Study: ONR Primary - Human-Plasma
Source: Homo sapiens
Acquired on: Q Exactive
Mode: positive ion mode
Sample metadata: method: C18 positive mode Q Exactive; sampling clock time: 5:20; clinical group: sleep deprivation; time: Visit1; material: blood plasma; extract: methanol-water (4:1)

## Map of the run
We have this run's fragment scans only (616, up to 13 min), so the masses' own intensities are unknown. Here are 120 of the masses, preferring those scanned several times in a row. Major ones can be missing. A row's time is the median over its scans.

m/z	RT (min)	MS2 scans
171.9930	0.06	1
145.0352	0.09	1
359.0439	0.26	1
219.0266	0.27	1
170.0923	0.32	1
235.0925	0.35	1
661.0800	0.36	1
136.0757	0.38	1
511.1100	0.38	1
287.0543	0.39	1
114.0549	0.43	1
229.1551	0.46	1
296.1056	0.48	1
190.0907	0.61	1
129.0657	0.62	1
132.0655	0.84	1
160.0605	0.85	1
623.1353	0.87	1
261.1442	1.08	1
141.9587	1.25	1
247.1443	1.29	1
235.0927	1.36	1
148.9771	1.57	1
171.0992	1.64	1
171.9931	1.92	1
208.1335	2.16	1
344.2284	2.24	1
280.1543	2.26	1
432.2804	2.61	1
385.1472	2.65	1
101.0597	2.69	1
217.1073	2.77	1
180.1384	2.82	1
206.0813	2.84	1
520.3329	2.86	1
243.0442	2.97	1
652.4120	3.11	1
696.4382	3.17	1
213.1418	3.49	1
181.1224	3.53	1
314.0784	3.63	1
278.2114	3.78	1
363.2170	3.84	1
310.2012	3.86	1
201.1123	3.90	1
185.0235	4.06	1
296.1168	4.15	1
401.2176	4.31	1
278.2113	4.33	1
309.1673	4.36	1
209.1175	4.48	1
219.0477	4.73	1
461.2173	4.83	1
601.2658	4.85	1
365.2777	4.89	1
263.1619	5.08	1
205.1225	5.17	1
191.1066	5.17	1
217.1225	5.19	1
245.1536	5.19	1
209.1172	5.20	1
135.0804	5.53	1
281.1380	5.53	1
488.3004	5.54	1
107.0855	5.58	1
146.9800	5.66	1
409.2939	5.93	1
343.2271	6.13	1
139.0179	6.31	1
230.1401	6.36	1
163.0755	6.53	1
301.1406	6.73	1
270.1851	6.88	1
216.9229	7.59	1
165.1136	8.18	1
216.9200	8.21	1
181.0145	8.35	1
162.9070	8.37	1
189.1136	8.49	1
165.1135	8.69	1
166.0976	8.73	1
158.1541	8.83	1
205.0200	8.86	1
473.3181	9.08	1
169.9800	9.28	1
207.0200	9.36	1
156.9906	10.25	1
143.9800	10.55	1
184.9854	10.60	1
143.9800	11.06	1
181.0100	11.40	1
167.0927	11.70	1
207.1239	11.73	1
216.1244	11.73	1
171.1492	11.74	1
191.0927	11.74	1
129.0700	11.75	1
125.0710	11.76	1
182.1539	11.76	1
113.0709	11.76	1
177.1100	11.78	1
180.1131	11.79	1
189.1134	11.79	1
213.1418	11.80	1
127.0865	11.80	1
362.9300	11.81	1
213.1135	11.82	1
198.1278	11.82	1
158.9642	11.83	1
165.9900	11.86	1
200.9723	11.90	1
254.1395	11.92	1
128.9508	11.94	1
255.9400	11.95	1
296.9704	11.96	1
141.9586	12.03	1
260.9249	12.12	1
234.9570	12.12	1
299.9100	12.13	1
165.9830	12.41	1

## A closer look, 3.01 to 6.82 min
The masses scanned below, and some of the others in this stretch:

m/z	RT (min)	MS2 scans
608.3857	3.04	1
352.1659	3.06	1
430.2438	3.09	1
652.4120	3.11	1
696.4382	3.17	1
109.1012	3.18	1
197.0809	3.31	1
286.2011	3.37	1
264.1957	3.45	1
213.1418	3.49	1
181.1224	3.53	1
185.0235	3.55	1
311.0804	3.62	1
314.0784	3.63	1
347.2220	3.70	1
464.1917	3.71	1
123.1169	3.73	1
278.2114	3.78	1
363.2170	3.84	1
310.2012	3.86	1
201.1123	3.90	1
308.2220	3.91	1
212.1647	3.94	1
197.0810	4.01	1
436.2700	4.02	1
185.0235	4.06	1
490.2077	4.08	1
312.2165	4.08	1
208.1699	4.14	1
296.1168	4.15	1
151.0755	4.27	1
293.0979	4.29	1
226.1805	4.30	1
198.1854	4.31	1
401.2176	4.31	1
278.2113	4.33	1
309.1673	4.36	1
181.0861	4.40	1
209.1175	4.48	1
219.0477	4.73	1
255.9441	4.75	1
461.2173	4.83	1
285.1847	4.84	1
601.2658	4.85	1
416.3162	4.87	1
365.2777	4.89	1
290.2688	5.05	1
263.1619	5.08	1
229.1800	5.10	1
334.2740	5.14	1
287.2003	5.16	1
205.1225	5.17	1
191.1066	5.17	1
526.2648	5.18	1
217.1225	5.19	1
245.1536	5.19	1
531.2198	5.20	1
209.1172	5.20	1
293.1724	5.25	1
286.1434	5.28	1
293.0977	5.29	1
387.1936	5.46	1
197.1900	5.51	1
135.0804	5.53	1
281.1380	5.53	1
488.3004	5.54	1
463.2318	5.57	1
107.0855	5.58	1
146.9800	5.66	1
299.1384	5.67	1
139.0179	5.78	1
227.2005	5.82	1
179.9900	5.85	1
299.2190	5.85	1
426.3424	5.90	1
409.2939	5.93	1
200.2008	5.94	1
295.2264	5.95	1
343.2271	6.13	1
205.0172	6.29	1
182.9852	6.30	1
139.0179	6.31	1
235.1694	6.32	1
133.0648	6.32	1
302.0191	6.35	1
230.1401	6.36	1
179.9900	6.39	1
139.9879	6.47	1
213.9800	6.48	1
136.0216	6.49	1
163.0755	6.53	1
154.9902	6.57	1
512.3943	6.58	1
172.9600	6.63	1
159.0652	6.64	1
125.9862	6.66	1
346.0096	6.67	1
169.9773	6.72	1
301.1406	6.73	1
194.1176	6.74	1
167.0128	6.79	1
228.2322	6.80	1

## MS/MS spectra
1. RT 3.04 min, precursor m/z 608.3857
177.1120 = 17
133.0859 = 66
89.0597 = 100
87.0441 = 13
[M+NH4]+ of C26H54O14: HO-PEG13-OH, OCCOCCOCCOCCOCCOCCOCCOCCOCCOCCOCCOCCOCCO. Confidence 0.97.
Candidates for C26H54O14 [M+NH4]+, with the chance of each: HO-PEG13-OH, OCCOCCOCCOCCOCCOCCOCCOCCOCCOCCOCCOCCOCCO (97%); other (3%)
Annotated peaks: 177.1120 C8H17O4+ (*CCOCCOCCOCCO); 133.0859 C6H13O3+ (*CCOCCOCCO); 89.0597 C4H9O2+ (*CCOCCO); 87.0441 C4H7O2+

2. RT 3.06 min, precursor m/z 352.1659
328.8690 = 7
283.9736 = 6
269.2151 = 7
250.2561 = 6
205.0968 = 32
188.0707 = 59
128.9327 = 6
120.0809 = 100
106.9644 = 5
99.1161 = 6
[M+H]+ of C20H21N3O3: H-phe-trp-oh, NC(Cc1ccccc1)C(=O)NC(Cc1c[nH]c2ccccc12)C(=O)O, or an isomer much like it. Confidence 0.97.
Annotated peaks: 205.0968 C11H13N2O2+ loss of C9H9NO; 188.0707 C11H10NO2+ loss of C9H12N2O; 120.0809 C8H10N+; 99.1161 C7H15+

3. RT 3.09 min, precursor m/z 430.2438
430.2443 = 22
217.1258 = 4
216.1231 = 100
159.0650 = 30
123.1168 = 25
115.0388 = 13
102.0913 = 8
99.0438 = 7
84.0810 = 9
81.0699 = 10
The ion is C21H36NO8+. Confidence 0.99. Class: Carboxylic acids and derivatives.
Annotated peaks: 430.2443 C21H36NO8+ precursor; 216.1231 C10H18NO4+; 159.0650 C7H11O4+; 123.1168 C9H15+; 115.0388 C5H7O3+; 102.0913 C5H12NO+; 99.0438 C5H7O2+; 84.0810 C5H10N+; 81.0699 C6H9+

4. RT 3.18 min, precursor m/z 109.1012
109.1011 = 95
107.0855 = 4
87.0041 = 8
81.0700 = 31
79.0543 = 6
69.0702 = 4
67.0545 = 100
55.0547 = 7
The ion is C8H13+. Confidence 1.00.
Annotated peaks: 109.1011 C8H13+ precursor; 81.0700 C6H9+ loss of C2H4; 79.0543 C6H7+ loss of C2H6; 69.0702 C5H9+ loss of C3H4; 67.0545 C5H7+ loss of C3H6; 55.0547 C4H7+ loss of C4H6

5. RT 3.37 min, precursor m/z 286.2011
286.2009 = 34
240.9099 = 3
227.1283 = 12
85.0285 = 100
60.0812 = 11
The ion is C15H28NO4+. Confidence 1.00. Class: Fatty Acyls.
Annotated peaks: 286.2009 C15H28NO4+ precursor; 227.1283 C12H19O4+ loss of C3H9N; 85.0285 C4H5O2+; 60.0812 C3H10N+

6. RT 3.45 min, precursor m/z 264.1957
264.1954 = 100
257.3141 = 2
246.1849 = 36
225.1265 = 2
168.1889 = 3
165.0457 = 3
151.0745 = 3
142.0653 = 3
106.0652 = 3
The ion is C16H26NO2+. Confidence 0.97.
Candidates for C16H25NO2 [M+H]+, with the chance of each: Fawcettimine, CC1CC2CC(=O)C3CCCN4CCCC23C4(O)C1 (16%); Lycodoline, CC1CC2CC(=O)C3CCCN4CCCC2(O)C34C1 (13%); Nc1ccc(CCCCCCCCCC(=O)O)cc1 (in silico) (3%); other (68%)
Annotated peaks: 264.1954 C16H26NO2+ precursor; 246.1849 C16H24NO+ loss of H2O; 151.0745 C9H11O2+ loss of C7H15N; 142.0653 C10H8N+; 106.0652 C7H8N+ loss of C9H18O2

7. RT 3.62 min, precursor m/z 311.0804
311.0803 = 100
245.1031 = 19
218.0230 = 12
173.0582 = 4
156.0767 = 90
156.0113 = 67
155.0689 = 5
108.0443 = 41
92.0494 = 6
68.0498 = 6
Level 2: Sulfadimethoxine | C12H14N4O4S | [M+H]+ | c1cc(N)ccc1S(=O)(=O)Nc1cc(OC)nc(OC)n1 Could also be Sulfadoxine (COc1ncnc(NS(=O)(=O)c2ccc(N)cc2)c1OC).
Annotated peaks: 311.0803 C12H15N4O4S+ precursor; 245.1031 C12H13N4O2+ loss of H2O2S; 218.0230 C6H8N3O4S+ loss of C6H7N; 156.0767 C6H10N3O2+ loss of C6H5NO2S; 156.0113 C6H6NO2S+ loss of C6H9N3O2; 108.0443 C6H6NO+; 92.0494 C6H6N+

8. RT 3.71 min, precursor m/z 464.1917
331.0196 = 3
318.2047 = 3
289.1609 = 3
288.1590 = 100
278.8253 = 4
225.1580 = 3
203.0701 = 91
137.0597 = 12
Ion C23H30NO9+, likely [M+H]+ of C23H29NO9; structure open. Confidence 0.98.
Candidates for C23H29NO9 [M+H]+, with the chance of each: COc1cc(C=CC=CC(=O)N2CCCCC2)ccc1OC1OC(C(=O)O)C(O)C(O)C1O (in silico) (21%); COc1ccc(C=CC=CC(=O)N2CCCCC2)cc1OC1OC(C(=O)O)C(O)C(O)C1O (in silico) (3%); other (76%)
Annotated peaks: 288.1590 C17H22NO3+ loss of C6H8O6; 203.0701 C12H11O3+; 137.0597 C8H9O2+

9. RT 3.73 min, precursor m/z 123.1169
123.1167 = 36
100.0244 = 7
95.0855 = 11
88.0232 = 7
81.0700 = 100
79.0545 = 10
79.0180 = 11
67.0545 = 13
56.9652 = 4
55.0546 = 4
The ion is C9H15+. Confidence 1.00.
Annotated peaks: 123.1167 C9H15+ precursor; 95.0855 C7H11+ loss of C2H4; 81.0700 C6H9+ loss of C3H6; 79.0545 C6H7+ loss of C3H8; 67.0545 C5H7+ loss of C4H8; 55.0546 C4H7+ loss of C5H8

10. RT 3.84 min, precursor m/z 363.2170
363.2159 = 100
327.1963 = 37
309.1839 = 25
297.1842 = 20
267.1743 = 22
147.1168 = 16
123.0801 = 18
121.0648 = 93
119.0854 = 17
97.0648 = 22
Putatively Hydrocortisone (C21H30O5, [M+H]+): CC12CCC(=O)C=C1CCC1C2C(O)CC2(C)C1CCC2(O)C(=O)CO.
Annotated peaks: 363.2159 C21H31O5+ precursor; 327.1963 C21H27O3+ loss of 2 H2O; 309.1839 C21H25O2+ loss of 3 H2O; 297.1842 C20H25O2+; 267.1743 C19H23O+; 147.1168 C11H15+; 123.0801 C8H11O+; 121.0648 C8H9O+; 119.0854 C9H11+; 97.0648 C6H9O+

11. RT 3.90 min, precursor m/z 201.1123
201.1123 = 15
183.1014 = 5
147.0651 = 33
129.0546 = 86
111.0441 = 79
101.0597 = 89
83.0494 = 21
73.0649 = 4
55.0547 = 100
The ion is C10H17O4+. Confidence 1.00.
Annotated peaks: 201.1123 C10H17O4+ precursor; 183.1014 C10H15O3+ loss of H2O; 147.0651 C6H11O4+ loss of C4H6; 129.0546 C6H9O3+ loss of C4H8O; 111.0441 C6H7O2+ loss of C4H10O2; 101.0597 C5H9O2+ loss of C5H8O2; 83.0494 C5H7O+ loss of C5H10O3; 73.0649 C4H9O+ loss of C6H8O3; 55.0547 C4H7+ loss of C6H10O4

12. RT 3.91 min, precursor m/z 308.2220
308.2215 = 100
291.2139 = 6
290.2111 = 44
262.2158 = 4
Ion C18H30NO3+, likely [M+H]+ of C18H29NO3; structure open. Confidence 0.99.
Candidates for C18H29NO3 [M+H]+, with the chance of each: 1-hydroxy-12-(5-hydroxy-6-methylpyridin-2-yl)dodecan-6-one, Cc1nc(CCCCCCC(=O)CCCCCO)ccc1O (6%); 12-(4-hydroxyanilino)dodecanoic acid, O=C(O)CCCCCCCCCCCNc1ccc(O)cc1 (4%); O=C(O)CC1(CN2CC3(CCCCC3)CC2=O)CCCCC1 (3%); other (87%)
Annotated peaks: 308.2215 C18H30NO3+ precursor; 290.2111 C18H28NO2+ loss of H2O; 262.2158 C17H28NO+ loss of CH2O2

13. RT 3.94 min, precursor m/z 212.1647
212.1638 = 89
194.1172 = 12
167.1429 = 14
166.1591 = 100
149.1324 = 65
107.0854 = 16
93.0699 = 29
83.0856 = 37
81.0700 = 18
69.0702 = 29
The ion is C12H22NO2+. Confidence 1.00.
Annotated peaks: 212.1638 C12H22NO2+ precursor; 167.1429 C11H19O+ loss of CH3NO; 166.1591 C11H20N+ loss of CH2O2; 149.1324 C11H17+ loss of CH5NO2; 107.0854 C8H11+ loss of C4H11NO2; 93.0699 C7H9+ loss of C5H13NO2; 83.0856 C6H11+ loss of C6H11NO2; 81.0700 C6H9+ loss of C6H13NO2; 69.0702 C5H9+ loss of C7H13NO2

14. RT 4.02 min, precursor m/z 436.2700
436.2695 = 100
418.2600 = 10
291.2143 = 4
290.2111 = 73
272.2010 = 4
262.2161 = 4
Ion C24H38NO6+, likely [M+H]+ of C24H37NO6; structure open. Confidence 0.76.
Annotated peaks: 436.2695 C24H38NO6+ precursor; 418.2600 C24H36NO5+ loss of H2O; 290.2111 C18H28NO2+ loss of C6H10O4; 272.2010 C18H26NO+ loss of C6H12O5; 262.2161 C17H28NO+ loss of C7H10O5

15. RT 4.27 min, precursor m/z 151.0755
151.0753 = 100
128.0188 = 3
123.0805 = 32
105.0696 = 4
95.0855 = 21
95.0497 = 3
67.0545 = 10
The ion is C9H11O2+. Confidence 1.00.
Annotated peaks: 151.0753 C9H11O2+ precursor; 123.0805 C8H11O+ loss of CO; 105.0696 C8H9+ loss of CH2O2; 95.0855 C7H11+ loss of C2O2; 95.0497 C6H7O+ loss of C3H4O; 67.0545 C5H7+ loss of C4H4O2

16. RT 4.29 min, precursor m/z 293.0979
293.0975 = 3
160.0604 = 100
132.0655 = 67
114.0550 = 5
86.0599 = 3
Putatively EDTA (C10H16N2O8, [M+H]+): O=C(O)CN(CCN(CC(=O)O)CC(=O)O)CC(=O)O No standard was run, so an isomer is possible.
Annotated peaks: 293.0975 C10H17N2O8+ precursor; 160.0604 C6H10NO4+ (*CCN(CC(=O)O)CC(=O)O); 132.0655 C5H10NO3+ loss of C5H7NO5; 114.0550 C5H8NO2+ loss of C5H9NO6; 86.0599 C4H8NO+

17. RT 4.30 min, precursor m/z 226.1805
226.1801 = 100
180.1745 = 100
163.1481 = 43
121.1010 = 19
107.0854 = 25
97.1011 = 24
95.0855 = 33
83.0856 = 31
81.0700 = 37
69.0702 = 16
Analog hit: FA 13:1;O2 | [M+H-H2O]+ | delta -0.9840 | +HN -O. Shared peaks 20, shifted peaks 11. Ion formula C13H24NO2+. Probably O replaced by NH (such as acid to amide); the site is not known. The link is tentative.
Annotated peaks: 226.1801 C13H24NO2+ precursor; 180.1745 C12H22N+ loss of CH2O2; 163.1481 C12H19+ loss of CH5NO2; 121.1010 C9H13+ loss of C4H11NO2; 107.0854 C8H11+ loss of C5H13NO2; 97.1011 C7H13+ loss of C6H11NO2; 95.0855 C7H11+ loss of C6H13NO2; 83.0856 C6H11+ loss of C7H13NO2; 81.0700 C6H9+ loss of C7H15NO2; 69.0702 C5H9+ loss of C8H15NO2

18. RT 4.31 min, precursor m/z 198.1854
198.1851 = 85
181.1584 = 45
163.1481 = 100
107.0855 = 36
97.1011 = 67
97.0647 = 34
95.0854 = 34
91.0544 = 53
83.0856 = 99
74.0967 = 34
The ion is C12H24NO+. Confidence 1.00.
Candidates for C12H25NO2 [M+H-H2O]+, with the chance of each: 3-hydroxydodecanamide, CCCCCCCCCC(O)CC(N)=O (7%); CCCCCCC(O)CCCCC(N)=O (in silico) (3%); other (90%)
Annotated peaks: 198.1851 C12H24NO+ precursor; 181.1584 C12H21O+ loss of NH3; 163.1481 C12H19+ loss of H2O + NH3; 107.0855 C8H11+; 97.1011 C7H13+ loss of C5H11NO; 97.0647 C6H9O+ loss of C6H15N; 95.0854 C7H11+ loss of C5H13NO; 91.0544 C7H7+; 83.0856 C6H11+ loss of C6H13NO; 74.0967 C4H12N+ loss of C8H12O

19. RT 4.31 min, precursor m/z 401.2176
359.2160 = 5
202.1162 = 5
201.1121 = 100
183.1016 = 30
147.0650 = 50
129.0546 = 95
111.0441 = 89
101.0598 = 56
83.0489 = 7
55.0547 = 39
The ion is C20H33O8+. Confidence 1.00. Class: Carboxylic acids and derivatives.
Annotated peaks: 201.1121 C10H17O4+; 183.1016 C10H15O3+; 147.0650 C6H11O4+; 129.0546 C6H9O3+; 111.0441 C6H7O2+; 101.0598 C5H9O2+; 83.0489 C5H7O+; 55.0547 C4H7+

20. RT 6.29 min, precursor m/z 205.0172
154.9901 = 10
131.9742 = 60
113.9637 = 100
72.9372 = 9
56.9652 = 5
Reads as inorganic or metal-containing ion. Confidence 0.80.

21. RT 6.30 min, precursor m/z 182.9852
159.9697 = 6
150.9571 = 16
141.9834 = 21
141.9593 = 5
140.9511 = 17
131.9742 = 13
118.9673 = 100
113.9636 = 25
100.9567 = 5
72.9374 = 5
Reads as inorganic or metal-containing ion. Confidence 0.80.

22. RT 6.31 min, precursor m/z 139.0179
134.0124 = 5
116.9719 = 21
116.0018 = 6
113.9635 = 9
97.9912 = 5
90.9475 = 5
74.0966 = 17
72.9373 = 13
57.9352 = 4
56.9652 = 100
Reads as inorganic or metal-containing ion. Confidence 0.80.

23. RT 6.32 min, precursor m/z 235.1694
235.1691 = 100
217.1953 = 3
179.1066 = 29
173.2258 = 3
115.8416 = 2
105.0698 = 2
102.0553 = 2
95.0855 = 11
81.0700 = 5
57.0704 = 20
[M+H]+ of C15H22O2, probably 3,5-Ditert-butyl-4-hydroxybenzaldehyde, CC(C)(C)c1cc(C=O)cc(C(C)(C)C)c1O. Confidence 0.84.
Candidates for C15H22O2 [M+H]+, with the chance of each: 3,5-Ditert-butyl-4-hydroxybenzaldehyde, CC(C)(C)c1cc(C=O)cc(C(C)(C)C)c1O (84%); 3,5-Di-tert-butylsalicylaldehyde, CC(C)(C)c1cc(C=O)c(O)c(C(C)(C)C)c1 (6%); other (10%)
Annotated peaks: 235.1691 C15H23O2+ precursor; 179.1066 C11H15O2+ (*c1cc(C=O)cc(C(C)(C)C)c1O); 105.0698 C8H9+ loss of C7H14O2; 95.0855 C7H11+ loss of C8H12O2; 81.0700 C6H9+ loss of C9H14O2; 57.0704 C4H9+ (*C(C)(C)C)

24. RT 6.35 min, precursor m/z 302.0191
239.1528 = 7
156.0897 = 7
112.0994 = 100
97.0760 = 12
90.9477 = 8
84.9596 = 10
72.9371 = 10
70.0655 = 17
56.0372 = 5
Small ions: 97.0760 C5H9N2+, 70.0655 C4H8N+.

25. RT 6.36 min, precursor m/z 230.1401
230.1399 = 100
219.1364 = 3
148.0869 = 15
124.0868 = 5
Ion C12H16N5+, likely [M+H]+ of C12H15N5; structure open. Confidence 0.85.
Annotated peaks: 230.1399 C12H16N5+ precursor; 148.0869 C8H10N3+ loss of C4H6N2; 124.0868 C6H10N3+ loss of C6H6N2

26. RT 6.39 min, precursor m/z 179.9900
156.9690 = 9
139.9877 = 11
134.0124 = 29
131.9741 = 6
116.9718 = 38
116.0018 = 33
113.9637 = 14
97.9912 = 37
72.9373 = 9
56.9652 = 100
Reads as inorganic or metal-containing ion. Confidence 0.80.

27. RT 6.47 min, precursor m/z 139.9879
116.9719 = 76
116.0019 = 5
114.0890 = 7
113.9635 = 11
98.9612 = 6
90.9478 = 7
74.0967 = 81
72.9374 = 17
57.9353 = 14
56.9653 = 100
Reads as inorganic or metal-containing ion. Confidence 0.80.

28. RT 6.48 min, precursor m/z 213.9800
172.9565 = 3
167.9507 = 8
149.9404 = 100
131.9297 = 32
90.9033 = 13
Reads as inorganic or metal-containing ion. Confidence 0.80.

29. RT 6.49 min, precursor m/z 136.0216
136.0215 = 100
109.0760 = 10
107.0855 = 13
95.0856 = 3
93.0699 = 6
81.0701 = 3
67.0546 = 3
Best ion formula, uncertain: C7H6NS+.

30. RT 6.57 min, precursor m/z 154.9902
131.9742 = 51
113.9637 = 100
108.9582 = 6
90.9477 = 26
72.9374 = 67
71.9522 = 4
Reads as inorganic or metal-containing ion. Confidence 0.80.

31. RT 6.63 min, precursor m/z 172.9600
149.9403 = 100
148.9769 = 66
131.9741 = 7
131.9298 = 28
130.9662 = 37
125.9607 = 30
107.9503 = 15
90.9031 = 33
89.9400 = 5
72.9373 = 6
Reads as inorganic or metal-containing ion. Confidence 0.80.

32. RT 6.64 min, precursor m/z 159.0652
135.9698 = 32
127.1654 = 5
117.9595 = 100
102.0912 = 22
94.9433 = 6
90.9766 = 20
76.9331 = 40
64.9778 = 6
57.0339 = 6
Reads as inorganic or metal-containing ion. This scan alone may not settle the call. Confidence 0.78.

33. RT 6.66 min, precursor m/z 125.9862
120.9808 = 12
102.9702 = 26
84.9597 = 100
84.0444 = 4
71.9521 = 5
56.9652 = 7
Likely calcium adduct ion: CaC3H4NO2+. Confidence 0.65.

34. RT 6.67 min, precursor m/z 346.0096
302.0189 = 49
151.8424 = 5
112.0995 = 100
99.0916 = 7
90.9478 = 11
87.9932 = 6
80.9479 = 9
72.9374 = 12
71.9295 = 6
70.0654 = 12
Neutral losses: CO2 to 302.0189. Small ions: 99.0916 C5H11N2+, 70.0654 C4H8N+.

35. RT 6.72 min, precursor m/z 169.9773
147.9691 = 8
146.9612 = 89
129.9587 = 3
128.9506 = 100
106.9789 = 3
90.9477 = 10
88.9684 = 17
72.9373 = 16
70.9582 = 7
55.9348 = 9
Reads as inorganic or metal-containing ion. Confidence 0.80.

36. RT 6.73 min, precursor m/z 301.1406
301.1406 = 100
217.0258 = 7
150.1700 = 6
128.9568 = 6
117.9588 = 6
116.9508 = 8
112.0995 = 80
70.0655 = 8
Best ion formula, uncertain: C16H22NaO4+. Another ion of the same compound would help confirm this.

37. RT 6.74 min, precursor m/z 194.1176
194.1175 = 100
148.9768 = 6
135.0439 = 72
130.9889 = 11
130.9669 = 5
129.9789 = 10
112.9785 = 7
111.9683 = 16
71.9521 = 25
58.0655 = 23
Ion C11H16NO2+, likely [M]+ of C11H16NO2; structure open. Confidence 0.81.
Candidates for C11H16NO2 [M]+, with the chance of each: (4-carboxyphenyl)methyl-trimethylazanium, C[N+](C)(C)Cc1ccc(C(=O)O)cc1 (48%); (3-carboxyphenyl)methyl-trimethylazanium, C[N+](C)(C)Cc1cccc(C(=O)O)c1 (3%); other (49%)
Annotated peaks: 194.1175 C11H16NO2+ precursor; 135.0439 C8H7O2+ loss of C3H9N; 58.0655 C3H8N+ loss of C8H8O2

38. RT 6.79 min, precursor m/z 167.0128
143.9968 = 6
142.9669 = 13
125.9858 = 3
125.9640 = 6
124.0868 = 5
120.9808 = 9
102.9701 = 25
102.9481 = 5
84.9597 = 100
Reads as inorganic or metal-containing ion. Confidence 0.80.

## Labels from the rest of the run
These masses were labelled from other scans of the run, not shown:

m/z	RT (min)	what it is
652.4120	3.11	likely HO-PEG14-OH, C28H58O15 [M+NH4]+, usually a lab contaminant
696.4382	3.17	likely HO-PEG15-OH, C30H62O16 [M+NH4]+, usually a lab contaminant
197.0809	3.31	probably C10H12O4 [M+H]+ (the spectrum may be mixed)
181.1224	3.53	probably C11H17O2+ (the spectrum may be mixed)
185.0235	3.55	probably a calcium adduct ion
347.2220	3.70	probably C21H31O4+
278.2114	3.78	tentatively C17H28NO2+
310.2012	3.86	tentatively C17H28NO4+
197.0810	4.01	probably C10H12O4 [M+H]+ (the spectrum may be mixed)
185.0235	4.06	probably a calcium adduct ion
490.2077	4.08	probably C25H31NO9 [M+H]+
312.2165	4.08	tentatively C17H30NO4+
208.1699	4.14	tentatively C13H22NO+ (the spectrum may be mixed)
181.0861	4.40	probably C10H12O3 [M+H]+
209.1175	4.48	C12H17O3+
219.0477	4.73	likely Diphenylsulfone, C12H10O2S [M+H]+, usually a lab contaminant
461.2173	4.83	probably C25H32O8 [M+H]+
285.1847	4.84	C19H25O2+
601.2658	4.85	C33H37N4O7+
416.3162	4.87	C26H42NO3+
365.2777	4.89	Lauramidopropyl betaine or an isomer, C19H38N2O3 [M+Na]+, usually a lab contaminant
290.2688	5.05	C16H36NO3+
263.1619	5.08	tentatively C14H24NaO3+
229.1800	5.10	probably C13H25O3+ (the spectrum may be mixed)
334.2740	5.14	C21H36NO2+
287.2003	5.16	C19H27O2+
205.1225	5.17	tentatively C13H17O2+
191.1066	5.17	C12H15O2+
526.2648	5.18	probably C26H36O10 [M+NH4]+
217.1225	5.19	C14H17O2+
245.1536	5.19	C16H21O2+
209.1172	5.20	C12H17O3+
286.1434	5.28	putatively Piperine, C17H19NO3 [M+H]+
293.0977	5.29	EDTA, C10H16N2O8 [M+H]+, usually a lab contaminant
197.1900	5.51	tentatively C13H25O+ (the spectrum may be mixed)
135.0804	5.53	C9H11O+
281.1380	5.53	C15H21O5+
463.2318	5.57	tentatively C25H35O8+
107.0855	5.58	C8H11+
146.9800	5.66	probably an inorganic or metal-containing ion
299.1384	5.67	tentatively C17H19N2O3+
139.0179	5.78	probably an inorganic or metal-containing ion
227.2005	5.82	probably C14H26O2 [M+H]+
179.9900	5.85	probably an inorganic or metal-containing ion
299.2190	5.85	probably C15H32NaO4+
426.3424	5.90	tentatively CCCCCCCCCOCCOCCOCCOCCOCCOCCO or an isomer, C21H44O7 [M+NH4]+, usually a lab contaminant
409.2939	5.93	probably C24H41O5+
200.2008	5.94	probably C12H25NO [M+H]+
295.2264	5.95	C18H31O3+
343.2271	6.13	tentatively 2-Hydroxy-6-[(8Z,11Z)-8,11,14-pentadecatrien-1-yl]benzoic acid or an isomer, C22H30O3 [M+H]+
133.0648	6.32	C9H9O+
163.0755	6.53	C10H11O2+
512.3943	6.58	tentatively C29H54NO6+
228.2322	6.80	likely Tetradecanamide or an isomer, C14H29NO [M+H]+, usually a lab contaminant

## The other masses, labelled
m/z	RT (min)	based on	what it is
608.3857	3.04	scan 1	HO-PEG13-OH, C26H54O14 [M+NH4]+, usually a lab contaminant
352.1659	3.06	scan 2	H-phe-trp-oh or an isomer, C20H21N3O3 [M+H]+
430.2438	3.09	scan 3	C21H36NO8+
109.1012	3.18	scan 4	C8H13+
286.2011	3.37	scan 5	C15H28NO4+
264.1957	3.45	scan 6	C16H26NO2+
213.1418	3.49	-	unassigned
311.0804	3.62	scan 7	putatively Sulfadimethoxine or an isomer, C12H14N4O4S [M+H]+, often an added standard
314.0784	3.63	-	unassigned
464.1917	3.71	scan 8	probably C23H29NO9 [M+H]+
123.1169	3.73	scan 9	C9H15+
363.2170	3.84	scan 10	putatively Hydrocortisone, C21H30O5 [M+H]+
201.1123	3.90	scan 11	C10H17O4+
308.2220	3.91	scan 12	probably C18H29NO3 [M+H]+
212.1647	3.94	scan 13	C12H22NO2+
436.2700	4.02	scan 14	probably C24H37NO6 [M+H]+
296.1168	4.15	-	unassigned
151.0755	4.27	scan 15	C9H11O2+
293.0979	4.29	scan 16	putatively EDTA, C10H16N2O8 [M+H]+, usually a lab contaminant
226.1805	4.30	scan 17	C13H24NO2+
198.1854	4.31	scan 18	C12H24NO+
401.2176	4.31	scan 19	C20H33O8+
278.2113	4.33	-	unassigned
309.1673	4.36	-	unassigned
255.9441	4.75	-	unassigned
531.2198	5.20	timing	probably [M+Na]+ of the molecule that gives 526.2648 (C26H36O10)
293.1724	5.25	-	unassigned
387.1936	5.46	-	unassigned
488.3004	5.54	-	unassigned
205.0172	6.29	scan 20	probably an inorganic or metal-containing ion
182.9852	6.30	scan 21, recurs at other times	probably an inorganic or metal-containing ion (perhaps background, or a peak's tail)
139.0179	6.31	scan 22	probably an inorganic or metal-containing ion
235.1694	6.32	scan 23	likely 3,5-Ditert-butyl-4-hydroxybenzaldehyde, C15H22O2 [M+H]+, usually a lab contaminant
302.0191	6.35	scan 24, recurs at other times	unassigned (perhaps background, or a peak's tail)
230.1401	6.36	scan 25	probably C12H15N5 [M+H]+
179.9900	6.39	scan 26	probably an inorganic or metal-containing ion
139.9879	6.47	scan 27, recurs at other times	probably an inorganic or metal-containing ion (perhaps background, or a peak's tail)
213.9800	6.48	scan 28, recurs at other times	probably an inorganic or metal-containing ion (perhaps background, or a peak's tail)
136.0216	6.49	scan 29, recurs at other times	tentatively C7H6NS+ (perhaps background, or a peak's tail)
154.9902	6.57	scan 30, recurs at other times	probably an inorganic or metal-containing ion (perhaps background, or a peak's tail)
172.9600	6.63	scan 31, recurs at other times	probably an inorganic or metal-containing ion (perhaps background, or a peak's tail)
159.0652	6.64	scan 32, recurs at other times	probably an inorganic or metal-containing ion (perhaps background, or a peak's tail)
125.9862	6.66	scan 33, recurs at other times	probably a calcium adduct ion (perhaps background, or a peak's tail)
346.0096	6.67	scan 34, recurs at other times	unassigned (perhaps background, or a peak's tail)
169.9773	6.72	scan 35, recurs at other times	probably an inorganic or metal-containing ion (perhaps background, or a peak's tail)
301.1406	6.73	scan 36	tentatively C16H22NaO4+
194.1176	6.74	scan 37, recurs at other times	probably C11H16NO2 [M]+ (perhaps background, or a peak's tail)
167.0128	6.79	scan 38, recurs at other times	probably an inorganic or metal-containing ion (perhaps background, or a peak's tail)

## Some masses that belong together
- At 5.18 min, 2 masses probably come from one molecule, C26H36O10: 526.2648 [M+NH4]+ and 531.2198 [M+Na]+.